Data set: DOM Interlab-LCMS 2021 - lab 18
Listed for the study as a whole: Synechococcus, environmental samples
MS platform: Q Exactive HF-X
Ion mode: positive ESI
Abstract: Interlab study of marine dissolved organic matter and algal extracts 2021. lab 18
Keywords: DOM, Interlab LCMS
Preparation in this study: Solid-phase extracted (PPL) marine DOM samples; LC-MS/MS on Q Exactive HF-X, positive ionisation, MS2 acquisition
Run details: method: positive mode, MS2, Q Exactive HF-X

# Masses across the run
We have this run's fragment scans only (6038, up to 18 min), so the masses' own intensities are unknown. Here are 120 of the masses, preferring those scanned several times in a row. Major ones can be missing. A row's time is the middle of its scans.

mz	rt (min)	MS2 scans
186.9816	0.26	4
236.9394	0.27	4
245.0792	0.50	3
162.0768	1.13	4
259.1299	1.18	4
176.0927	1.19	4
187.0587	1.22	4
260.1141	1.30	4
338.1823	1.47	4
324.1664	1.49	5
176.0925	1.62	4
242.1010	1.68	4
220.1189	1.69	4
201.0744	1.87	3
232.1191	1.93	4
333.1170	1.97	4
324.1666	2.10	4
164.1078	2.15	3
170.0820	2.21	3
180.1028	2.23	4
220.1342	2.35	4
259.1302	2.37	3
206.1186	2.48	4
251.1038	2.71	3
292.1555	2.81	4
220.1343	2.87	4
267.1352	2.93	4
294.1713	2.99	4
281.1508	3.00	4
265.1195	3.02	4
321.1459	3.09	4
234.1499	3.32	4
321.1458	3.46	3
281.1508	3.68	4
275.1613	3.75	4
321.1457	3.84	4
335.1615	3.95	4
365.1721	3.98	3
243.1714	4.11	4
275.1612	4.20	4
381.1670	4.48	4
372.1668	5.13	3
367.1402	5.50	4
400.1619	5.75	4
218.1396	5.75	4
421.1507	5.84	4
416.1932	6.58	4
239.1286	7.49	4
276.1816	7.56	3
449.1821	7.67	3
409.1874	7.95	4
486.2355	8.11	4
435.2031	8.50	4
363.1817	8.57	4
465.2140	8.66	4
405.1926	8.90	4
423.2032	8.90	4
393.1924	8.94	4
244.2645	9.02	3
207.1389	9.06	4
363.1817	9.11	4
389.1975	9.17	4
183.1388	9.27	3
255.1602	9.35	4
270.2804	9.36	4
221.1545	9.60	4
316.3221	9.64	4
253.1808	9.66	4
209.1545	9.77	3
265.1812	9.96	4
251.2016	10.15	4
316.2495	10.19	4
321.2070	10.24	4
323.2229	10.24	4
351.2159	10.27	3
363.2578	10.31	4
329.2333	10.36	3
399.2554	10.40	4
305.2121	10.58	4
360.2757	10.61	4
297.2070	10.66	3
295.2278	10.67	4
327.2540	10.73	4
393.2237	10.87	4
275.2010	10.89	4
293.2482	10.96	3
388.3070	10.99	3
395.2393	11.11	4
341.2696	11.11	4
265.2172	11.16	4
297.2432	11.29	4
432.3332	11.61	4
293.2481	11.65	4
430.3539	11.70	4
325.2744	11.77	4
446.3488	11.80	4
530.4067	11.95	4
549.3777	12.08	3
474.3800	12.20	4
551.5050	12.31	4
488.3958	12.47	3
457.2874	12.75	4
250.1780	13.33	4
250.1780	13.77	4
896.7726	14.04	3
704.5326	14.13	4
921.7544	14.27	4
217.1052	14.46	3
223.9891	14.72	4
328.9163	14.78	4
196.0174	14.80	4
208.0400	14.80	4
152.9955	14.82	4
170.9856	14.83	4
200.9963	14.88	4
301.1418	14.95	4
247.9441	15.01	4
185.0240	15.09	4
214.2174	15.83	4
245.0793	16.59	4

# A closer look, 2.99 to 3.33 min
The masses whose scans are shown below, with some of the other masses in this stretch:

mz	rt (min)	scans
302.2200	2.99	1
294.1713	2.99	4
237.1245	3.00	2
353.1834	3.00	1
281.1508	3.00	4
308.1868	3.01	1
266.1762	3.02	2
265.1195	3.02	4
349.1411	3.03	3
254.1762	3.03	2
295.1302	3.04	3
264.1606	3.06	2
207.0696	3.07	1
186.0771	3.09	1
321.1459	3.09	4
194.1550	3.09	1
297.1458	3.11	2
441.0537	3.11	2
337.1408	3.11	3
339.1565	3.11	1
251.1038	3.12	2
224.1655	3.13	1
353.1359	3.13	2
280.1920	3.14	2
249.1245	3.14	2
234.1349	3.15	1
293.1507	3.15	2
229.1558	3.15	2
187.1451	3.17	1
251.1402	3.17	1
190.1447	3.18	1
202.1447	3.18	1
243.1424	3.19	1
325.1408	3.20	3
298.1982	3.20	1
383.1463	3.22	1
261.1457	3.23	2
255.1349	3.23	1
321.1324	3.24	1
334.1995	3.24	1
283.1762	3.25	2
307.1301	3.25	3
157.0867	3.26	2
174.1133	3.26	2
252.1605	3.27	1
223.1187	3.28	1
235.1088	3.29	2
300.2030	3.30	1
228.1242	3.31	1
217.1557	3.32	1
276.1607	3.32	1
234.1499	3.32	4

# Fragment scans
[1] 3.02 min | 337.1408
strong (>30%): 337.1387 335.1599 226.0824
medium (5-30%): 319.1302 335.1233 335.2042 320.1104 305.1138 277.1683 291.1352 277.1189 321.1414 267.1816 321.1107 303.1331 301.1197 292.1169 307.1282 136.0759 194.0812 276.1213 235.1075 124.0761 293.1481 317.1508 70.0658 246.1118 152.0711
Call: Tentative composition C16H21N2O6+.

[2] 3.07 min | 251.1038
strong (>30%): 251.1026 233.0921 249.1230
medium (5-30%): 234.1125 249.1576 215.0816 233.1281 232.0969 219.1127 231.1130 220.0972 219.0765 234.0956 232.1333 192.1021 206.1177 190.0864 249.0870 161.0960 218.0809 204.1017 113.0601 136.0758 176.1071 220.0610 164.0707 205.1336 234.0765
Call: Ion C12H15N2O4+, likely [M+H]+ of C12H14N2O4; structure open.

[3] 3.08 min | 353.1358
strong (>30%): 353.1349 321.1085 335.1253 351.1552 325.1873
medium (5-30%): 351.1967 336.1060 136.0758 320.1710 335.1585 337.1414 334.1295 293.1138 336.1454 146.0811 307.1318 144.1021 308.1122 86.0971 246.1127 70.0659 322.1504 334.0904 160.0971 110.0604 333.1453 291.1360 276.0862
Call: Composition C16H21N2O7+; not identified further. This scan alone may not settle the call. (p = 0.93).
Peak formulas, by exact mass: 70.0659 = C4H8N+; 86.0971 = C5H12N+; 110.0604 = C6H8NO+; 136.0758 = C8H10NO+; 144.1021 = C7H14NO2+; 146.0811 = C6H12NO3+; 160.0971 = C7H14NO3+; 246.1127 = C14H16NO3+; 276.0862 = C14H14NO5+; 291.1360 = C15H19N2O4+; 293.1138 = C14H17N2O5+; 308.1122 = C15H18NO6+; 321.1085 = C15H17N2O6+; 335.1253 = C16H19N2O6+; 353.1349 = C16H21N2O7+ precursor

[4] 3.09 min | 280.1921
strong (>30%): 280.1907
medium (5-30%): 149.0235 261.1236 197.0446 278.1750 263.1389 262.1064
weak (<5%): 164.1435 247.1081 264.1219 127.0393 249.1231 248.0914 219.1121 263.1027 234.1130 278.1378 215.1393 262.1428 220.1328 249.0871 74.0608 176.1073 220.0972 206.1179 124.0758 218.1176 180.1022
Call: Fragments with one fitting formula: 164.1435 C11H18N+, 74.0608 C3H8NO+.

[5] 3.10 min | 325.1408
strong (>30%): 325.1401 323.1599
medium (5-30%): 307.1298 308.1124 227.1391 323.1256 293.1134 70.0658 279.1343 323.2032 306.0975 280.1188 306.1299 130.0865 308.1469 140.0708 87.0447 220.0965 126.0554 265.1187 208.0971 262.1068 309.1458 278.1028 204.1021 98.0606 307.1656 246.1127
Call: Tentative composition C15H21N2O6+. (p = 0.88).
Structure candidates for C15H17NO6 [M+NH4]+, most likely first: CCC1(O)C(=O)OCc2c1cc1n(c2=O)CCC12OCCO2 12%; something else 88%
Peak formulas, by exact mass: 70.0658 = C4H8N+; 87.0447 = C4H7O2+; 98.0606 = C5H8NO+; 126.0554 = C6H8NO2+; 130.0865 = C6H12NO2+; 140.0708 = C7H10NO2+; 204.1021 = C12H14NO2+; 208.0971 = C11H14NO3+; 220.0965 = C12H14NO3+; 227.1391 = C11H19N2O3+; 246.1127 = C14H16NO3+; 262.1068 = C14H16NO4+; 265.1187 = C13H17N2O4+; 278.1028 = C14H16NO5+; 279.1343 = C14H19N2O4+; 280.1188 = C14H18NO5+; 293.1134 = C14H17N2O5+; 307.1298 = C15H19N2O5+; 308.1124 = C15H18NO6+; 325.1401 = C15H21N2O6+ precursor

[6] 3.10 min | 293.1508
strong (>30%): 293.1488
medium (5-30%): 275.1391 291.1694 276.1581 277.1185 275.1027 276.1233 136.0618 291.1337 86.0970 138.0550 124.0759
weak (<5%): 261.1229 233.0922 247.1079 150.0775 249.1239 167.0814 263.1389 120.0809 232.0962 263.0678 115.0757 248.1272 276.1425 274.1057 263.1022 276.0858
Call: Ion C15H21N2O4+, likely [M+H]+ of C15H20N2O4; structure open. (p = 0.72).
Structure candidates for C15H20N2O4 [M+H]+, most likely first: Epiderstatin, CC1CC(C)C(O)=NC1=CC(=O)CC1CC(=O)N=C(O)C1 42%; O=C(O)C(Cc1ccc(O)cc1)NC(=O)C1CCCCN1 3%; Bripiodionen, CC(C)C1OC(=C2C(=O)C(CC(N)=O)N=C2O)C=CC1C 3%; something else 52%
Peak formulas, by exact mass: 86.0970 = C5H12N+; 115.0757 = C6H11O2+; 120.0809 = C8H10N+; 124.0759 = C7H10NO+; 138.0550 = C7H8NO2+; 167.0814 = C8H11N2O2+; 232.0962 = C13H14NO3+; 233.0922 = C12H13N2O3+; 247.1079 = C13H15N2O3+; 248.1272 = C14H18NO3+; 249.1239 = C13H17N2O3+; 261.1229 = C14H17N2O3+; 263.1022 = C13H15N2O4+; 263.1389 = C14H19N2O3+; 275.1391 = C15H19N2O3+; 276.1233 = C15H18NO4+; 277.1185 = C14H17N2O4+; 293.1488 = C15H21N2O4+ precursor

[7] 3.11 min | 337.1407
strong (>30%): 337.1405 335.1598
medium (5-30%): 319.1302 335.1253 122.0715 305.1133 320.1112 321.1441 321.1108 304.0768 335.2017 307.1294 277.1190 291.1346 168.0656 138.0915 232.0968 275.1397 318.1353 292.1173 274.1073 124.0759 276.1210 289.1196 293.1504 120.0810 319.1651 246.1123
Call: Tentative composition C16H21N2O6+. (p = 0.52).
Peak formulas, by exact mass: 120.0810 = C8H10N+; 138.0915 = C8H12NO+; 168.0656 = C8H10NO3+; 232.0968 = C13H14NO3+; 246.1123 = C14H16NO3+; 274.1073 = C15H16NO4+; 275.1397 = C15H19N2O3+; 277.1190 = C14H17N2O4+; 289.1196 = C15H17N2O4+; 291.1346 = C15H19N2O4+; 292.1173 = C15H18NO5+; 293.1504 = C15H21N2O4+; 305.1133 = C15H17N2O5+; 307.1294 = C15H19N2O5+; 319.1302 = C16H19N2O5+; 337.1405 = C16H21N2O6+ precursor

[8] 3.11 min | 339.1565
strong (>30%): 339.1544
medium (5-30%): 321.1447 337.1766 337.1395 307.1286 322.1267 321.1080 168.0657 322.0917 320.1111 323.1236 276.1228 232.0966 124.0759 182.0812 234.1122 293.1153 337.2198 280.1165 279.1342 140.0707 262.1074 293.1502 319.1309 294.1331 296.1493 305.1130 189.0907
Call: Tentative composition C16H23N2O6+. (p = 0.88).
Peak formulas, by exact mass: 124.0759 = C7H10NO+; 140.0707 = C7H10NO2+; 168.0657 = C8H10NO3+; 182.0812 = C9H12NO3+; 189.0907 = C12H13O2+; 232.0966 = C13H14NO3+; 234.1122 = C13H16NO3+; 262.1074 = C14H16NO4+; 276.1228 = C15H18NO4+; 279.1342 = C14H19N2O4+; 293.1153 = C14H17N2O5+; 293.1502 = C15H21N2O4+; 294.1331 = C15H20NO5+; 296.1493 = C15H22NO5+; 305.1130 = C15H17N2O5+; 307.1286 = C15H19N2O5+; 321.1447 = C16H21N2O5+; 323.1236 = C15H19N2O6+; 339.1544 = C16H23N2O6+ precursor

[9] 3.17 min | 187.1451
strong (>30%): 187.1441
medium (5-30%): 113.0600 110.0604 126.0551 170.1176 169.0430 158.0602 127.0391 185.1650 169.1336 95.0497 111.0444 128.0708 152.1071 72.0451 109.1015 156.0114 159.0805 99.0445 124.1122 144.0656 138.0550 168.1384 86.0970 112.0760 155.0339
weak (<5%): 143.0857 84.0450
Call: Composition C9H19N2O2+; not identified further. (p = 0.96).
Peak formulas, by exact mass: 72.0451 = C3H6NO+; 84.0450 = C4H6NO+; 86.0970 = C5H12N+; 95.0497 = C6H7O+; 99.0445 = C5H7O2+; 109.1015 = C8H13+; 110.0604 = C6H8NO+; 112.0760 = C6H10NO+; 113.0600 = C6H9O2+; 124.1122 = C8H14N+; 128.0708 = C6H10NO2+; 152.1071 = C9H14NO+; 169.1336 = C9H17N2O+; 170.1176 = C9H16NO2+; 187.1441 = C9H19N2O2+ precursor

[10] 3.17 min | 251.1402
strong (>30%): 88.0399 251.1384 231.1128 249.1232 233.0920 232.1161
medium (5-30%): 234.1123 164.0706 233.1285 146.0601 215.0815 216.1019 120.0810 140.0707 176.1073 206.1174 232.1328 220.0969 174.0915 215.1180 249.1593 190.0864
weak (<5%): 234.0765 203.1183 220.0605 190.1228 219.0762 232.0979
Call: Composition C13H19N2O3+; not identified further. (p = 0.98).
Peak formulas, by exact mass: 88.0399 = C3H6NO2+; 120.0810 = C8H10N+; 140.0707 = C7H10NO2+; 146.0601 = C9H8NO+; 164.0706 = C9H10NO2+; 174.0915 = C11H12NO+; 176.1073 = C11H14NO+; 190.0864 = C11H12NO2+; 190.1228 = C12H16NO+; 203.1183 = C12H15N2O+; 206.1174 = C12H16NO2+; 215.1180 = C13H15N2O+; 216.1019 = C13H14NO2+; 220.0969 = C12H14NO3+; 233.1285 = C13H17N2O2+; 234.1123 = C13H16NO3+; 251.1384 = C13H19N2O3+ precursor

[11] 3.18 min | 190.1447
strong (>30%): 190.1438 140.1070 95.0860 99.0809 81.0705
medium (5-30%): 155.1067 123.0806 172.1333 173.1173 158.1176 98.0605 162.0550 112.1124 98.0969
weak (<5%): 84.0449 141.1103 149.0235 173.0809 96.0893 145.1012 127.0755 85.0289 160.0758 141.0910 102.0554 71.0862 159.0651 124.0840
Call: Composition C9H20NO3+; not identified further. (p = 1.00).
Peak formulas, by exact mass: 81.0705 = C6H9+; 84.0449 = C4H6NO+; 85.0289 = C4H5O2+; 95.0860 = C7H11+; 98.0605 = C5H8NO+; 98.0969 = C6H12N+; 99.0809 = C6H11O+; 112.1124 = C7H14N+; 123.0806 = C8H11O+; 127.0755 = C7H11O2+; 140.1070 = C8H14NO+; 155.1067 = C9H15O2+; 158.1176 = C8H16NO2+; 172.1333 = C9H18NO2+; 173.1173 = C9H17O3+; 190.1438 = C9H20NO3+ precursor

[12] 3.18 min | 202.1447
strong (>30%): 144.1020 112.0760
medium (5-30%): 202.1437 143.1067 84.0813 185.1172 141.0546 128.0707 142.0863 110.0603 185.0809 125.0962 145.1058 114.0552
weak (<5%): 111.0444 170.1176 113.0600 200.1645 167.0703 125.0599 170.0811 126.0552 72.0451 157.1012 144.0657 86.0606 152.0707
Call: Ion C10H20NO3+, likely [M+H]+ of C10H19NO3; structure open. (p = 0.84).
Peak formulas, by exact mass: 84.0813 = C5H10N+; 110.0603 = C6H8NO+; 111.0444 = C6H7O2+; 112.0760 = C6H10NO+; 113.0600 = C6H9O2+; 114.0552 = C5H8NO2+; 125.0962 = C8H13O+; 128.0707 = C6H10NO2+; 142.0863 = C7H12NO2+; 143.1067 = C8H15O2+; 144.1020 = C7H14NO2+; 170.1176 = C9H16NO2+; 185.1172 = C10H17O3+; 202.1437 = C10H20NO3+ precursor

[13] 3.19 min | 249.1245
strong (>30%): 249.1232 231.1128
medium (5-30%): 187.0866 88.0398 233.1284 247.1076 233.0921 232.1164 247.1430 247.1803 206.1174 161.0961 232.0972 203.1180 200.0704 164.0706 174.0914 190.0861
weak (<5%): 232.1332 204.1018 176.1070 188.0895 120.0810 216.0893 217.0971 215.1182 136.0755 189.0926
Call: Composition C13H17N2O3+; not identified further. (p = 0.97).
Peak formulas, by exact mass: 88.0398 = C3H6NO2+; 120.0810 = C8H10N+; 161.0961 = C11H13O+; 164.0706 = C9H10NO2+; 174.0914 = C11H12NO+; 176.1070 = C11H14NO+; 187.0866 = C11H11N2O+; 190.0861 = C11H12NO2+; 200.0704 = C12H10NO2+; 203.1180 = C12H15N2O+; 204.1018 = C12H14NO2+; 206.1174 = C12H16NO2+; 231.1128 = C13H15N2O2+; 232.0972 = C13H14NO3+; 233.0921 = C12H13N2O3+; 249.1232 = C13H17N2O3+ precursor

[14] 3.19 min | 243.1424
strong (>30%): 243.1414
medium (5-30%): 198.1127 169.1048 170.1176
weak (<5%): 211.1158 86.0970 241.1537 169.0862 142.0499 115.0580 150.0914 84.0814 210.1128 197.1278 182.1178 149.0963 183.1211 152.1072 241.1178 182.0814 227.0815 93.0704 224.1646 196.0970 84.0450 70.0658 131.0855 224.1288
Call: Neutral losses: CH4O to 211.1158, C2H4O2 to 183.1211. Fragments with one fitting formula: 93.0704 C7H9+, 86.0970 C5H12N+, 84.0814 C5H10N+, 70.0658 C4H8N+. Often a marker: 86.0970 (leucine or isoleucine immonium), 84.0814 (lysine or pipecolate immonium), 70.0658 (proline immonium); isomers are possible.

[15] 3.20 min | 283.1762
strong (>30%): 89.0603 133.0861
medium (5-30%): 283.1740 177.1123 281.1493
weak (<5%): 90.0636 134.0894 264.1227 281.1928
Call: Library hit: Hexaethylene glycol; C12H26O7; [M+H]+; OCCOCCOCCOCCOCCOCCO. Class: Organooxygen compounds.
Peak formulas, by exact mass: 89.0603 = C4H9O2+ (*CCOCCO); 133.0861 = C6H13O3+ (*CCOCCOCCO); 177.1123 = C8H17O4+ (*CCOCCOCCOCCO); 283.1740 = C12H27O7+ precursor

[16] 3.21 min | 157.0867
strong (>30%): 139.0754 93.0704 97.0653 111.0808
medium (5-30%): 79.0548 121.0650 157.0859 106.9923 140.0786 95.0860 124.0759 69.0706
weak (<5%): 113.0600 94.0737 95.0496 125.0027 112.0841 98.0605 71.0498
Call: Composition C8H13O3+; not identified further. (p = 1.00).
Peak formulas, by exact mass: 69.0706 = C5H9+; 79.0548 = C6H7+; 93.0704 = C7H9+; 95.0496 = C6H7O+; 95.0860 = C7H11+; 97.0653 = C6H9O+; 111.0808 = C7H11O+; 113.0600 = C6H9O2+; 121.0650 = C8H9O+; 139.0754 = C8H11O2+; 157.0859 = C8H13O3+ precursor

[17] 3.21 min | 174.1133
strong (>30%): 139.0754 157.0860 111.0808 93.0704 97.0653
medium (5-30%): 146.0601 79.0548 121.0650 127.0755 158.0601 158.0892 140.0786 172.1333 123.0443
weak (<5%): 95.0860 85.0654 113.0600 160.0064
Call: Composition C8H16NO3+; not identified further. (p = 1.00).
Peak formulas, by exact mass: 79.0548 = C6H7+; 93.0704 = C7H9+; 95.0860 = C7H11+; 97.0653 = C6H9O+; 111.0808 = C7H11O+; 121.0650 = C8H9O+; 127.0755 = C7H11O2+; 139.0754 = C8H11O2+; 157.0860 = C8H13O3+

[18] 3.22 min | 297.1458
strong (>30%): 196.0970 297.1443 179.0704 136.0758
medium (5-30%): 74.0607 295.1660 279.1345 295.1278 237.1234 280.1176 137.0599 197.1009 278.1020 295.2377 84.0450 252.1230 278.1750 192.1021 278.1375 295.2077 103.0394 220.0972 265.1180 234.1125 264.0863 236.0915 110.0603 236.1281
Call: Ion C14H21N2O5+, likely [M+H]+ of C14H20N2O5; structure open. (p = 0.94). Likely class: Carboxylic acids and derivatives.
Structure candidates for C14H20N2O5 [M+H]+, most likely first: COC(=O)C(Cc1ccc(O)cc1)NC(=O)C(N)C(C)O (in silico) 14%; something else 86%
Peak formulas, by exact mass: 74.0607 = C3H8NO+; 84.0450 = C4H6NO+; 103.0394 = C4H7O3+; 110.0603 = C6H8NO+; 136.0758 = C8H10NO+; 137.0599 = C8H9O2+; 179.0704 = C10H11O3+; 192.1021 = C11H14NO2+; 196.0970 = C10H14NO3+; 220.0972 = C12H14NO3+; 234.1125 = C13H16NO3+; 236.0915 = C12H14NO4+; 236.1281 = C13H18NO3+; 237.1234 = C12H17N2O3+; 252.1230 = C13H18NO4+; 265.1180 = C13H17N2O4+; 279.1345 = C14H19N2O4+; 280.1176 = C14H18NO5+; 297.1443 = C14H21N2O5+ precursor

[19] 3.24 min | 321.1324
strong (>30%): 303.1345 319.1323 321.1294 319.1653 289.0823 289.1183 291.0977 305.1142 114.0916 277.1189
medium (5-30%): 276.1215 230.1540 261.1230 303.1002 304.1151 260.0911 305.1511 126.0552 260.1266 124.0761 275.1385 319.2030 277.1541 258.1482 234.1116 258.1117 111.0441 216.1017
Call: Elutes with scan 15, and the two masses fit one molecule, C12H26O7, as [M+H]+ there and [M+K]+ here. So this ion is probably C12H26KO7+.

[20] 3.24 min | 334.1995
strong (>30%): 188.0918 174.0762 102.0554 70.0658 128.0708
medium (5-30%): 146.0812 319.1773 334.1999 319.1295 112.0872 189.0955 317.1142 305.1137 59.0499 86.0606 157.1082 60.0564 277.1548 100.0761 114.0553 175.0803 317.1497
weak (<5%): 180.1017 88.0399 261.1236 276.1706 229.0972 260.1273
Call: Fragments with one fitting formula: 157.1082 C6H13N4O+, 146.0812 C6H12NO3+, 114.0553 C5H8NO2+, 102.0554 C4H8NO2+, 100.0761 C5H10NO+, 86.0606 C4H8NO+, 70.0658 C4H8N+, 59.0499 C3H7O+. Often a marker: 70.0658 (proline immonium); isomers are possible.

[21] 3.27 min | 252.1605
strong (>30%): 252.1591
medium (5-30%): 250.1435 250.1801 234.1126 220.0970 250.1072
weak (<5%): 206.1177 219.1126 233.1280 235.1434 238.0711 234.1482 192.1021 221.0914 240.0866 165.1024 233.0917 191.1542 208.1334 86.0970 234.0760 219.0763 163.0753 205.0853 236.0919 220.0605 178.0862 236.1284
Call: Ion C14H22NO3+, likely [M+H]+ of C14H21NO3; structure open.

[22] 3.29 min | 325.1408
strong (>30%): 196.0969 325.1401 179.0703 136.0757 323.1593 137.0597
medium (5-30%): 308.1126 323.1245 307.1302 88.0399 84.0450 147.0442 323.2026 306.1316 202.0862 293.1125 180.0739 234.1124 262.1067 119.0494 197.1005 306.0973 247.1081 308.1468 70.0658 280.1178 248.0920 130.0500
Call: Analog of Glutamyltyrosine (NC(CCC(=O)NC(Cc1ccc(O)cc1)C(=O)O)C(=O)O); mass difference +14.0157, +CH2. (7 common, 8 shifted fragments) That gives C15H20N2O6 ([M+H]+). Treat the relationship as a lead only.
Peak formulas, by exact mass: 84.0450 = C4H6NO+; 119.0494 = C8H7O+; 130.0500 = C5H8NO3+; 136.0757 = C8H10NO+; 137.0597 = C8H9O2+; 147.0442 = C9H7O2+; 179.0703 = C10H11O3+; 196.0969 = C10H14NO3+; 202.0862 = C12H12NO2+; 248.0920 = C13H14NO4+; 262.1067 = C14H16NO4+; 293.1125 = C14H17N2O5+; 307.1302 = C15H19N2O5+; 308.1126 = C15H18NO6+; 325.1401 = C15H21N2O6+ precursor

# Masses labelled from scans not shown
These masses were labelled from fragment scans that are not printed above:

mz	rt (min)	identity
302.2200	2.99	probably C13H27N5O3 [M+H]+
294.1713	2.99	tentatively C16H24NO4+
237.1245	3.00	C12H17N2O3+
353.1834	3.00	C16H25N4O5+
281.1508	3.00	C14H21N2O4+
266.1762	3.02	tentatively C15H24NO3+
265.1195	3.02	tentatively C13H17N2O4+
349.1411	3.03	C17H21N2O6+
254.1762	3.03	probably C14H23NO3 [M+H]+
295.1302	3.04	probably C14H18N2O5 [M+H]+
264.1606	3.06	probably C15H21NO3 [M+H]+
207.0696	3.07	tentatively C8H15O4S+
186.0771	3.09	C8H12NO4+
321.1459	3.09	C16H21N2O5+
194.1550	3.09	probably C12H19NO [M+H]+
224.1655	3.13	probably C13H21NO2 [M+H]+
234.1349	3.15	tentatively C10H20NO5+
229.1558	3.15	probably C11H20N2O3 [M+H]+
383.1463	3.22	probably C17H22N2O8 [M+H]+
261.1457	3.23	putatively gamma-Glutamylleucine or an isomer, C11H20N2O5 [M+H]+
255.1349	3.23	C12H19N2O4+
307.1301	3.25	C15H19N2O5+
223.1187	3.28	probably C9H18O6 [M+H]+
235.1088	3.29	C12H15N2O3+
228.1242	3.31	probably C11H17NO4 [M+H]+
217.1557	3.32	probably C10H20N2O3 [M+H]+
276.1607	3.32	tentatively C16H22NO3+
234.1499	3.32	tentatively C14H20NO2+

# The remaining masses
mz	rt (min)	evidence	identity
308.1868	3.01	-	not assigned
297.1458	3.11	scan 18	probably C14H20N2O5 [M+H]+
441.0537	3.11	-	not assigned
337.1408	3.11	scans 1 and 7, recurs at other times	tentatively C16H21N2O6+ (perhaps background, or a peak's tail)
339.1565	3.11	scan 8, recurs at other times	tentatively C16H23N2O6+ (perhaps background, or a peak's tail)
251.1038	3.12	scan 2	probably C12H14N2O4 [M+H]+
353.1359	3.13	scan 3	probably C16H21N2O7+
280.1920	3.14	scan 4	not assigned
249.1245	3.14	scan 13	C13H17N2O3+
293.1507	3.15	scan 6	probably C15H20N2O4 [M+H]+
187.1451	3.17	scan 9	C9H19N2O2+
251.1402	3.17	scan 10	C13H19N2O3+
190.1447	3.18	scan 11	C9H20NO3+
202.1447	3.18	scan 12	probably C10H19NO3 [M+H]+
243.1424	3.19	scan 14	not assigned
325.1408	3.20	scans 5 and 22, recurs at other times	probably C15H20N2O6 [M+H]+ (perhaps background, or a peak's tail)
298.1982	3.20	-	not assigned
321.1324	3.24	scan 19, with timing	probably [M+K]+ of the molecule that gives 283.1762 (putatively Hexaethylene glycol), usually a lab contaminant
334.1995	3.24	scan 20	not assigned
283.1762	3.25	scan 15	putatively Hexaethylene glycol, C12H26O7 [M+H]+, usually a lab contaminant
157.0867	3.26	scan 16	C8H13O3+
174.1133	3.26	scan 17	C8H16NO3+
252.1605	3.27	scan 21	probably C14H21NO3 [M+H]+
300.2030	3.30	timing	probably [M+NH4]+ of the molecule that gives 283.1762 (putatively Hexaethylene glycol), usually a lab contaminant

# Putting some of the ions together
- At 3.25 min, 3 masses probably come from one molecule, putatively Hexaethylene glycol (C12H26O7), usually a lab contaminant: 283.1762 [M+H]+, 300.2030 [M+NH4]+ and 321.1324 [M+K]+.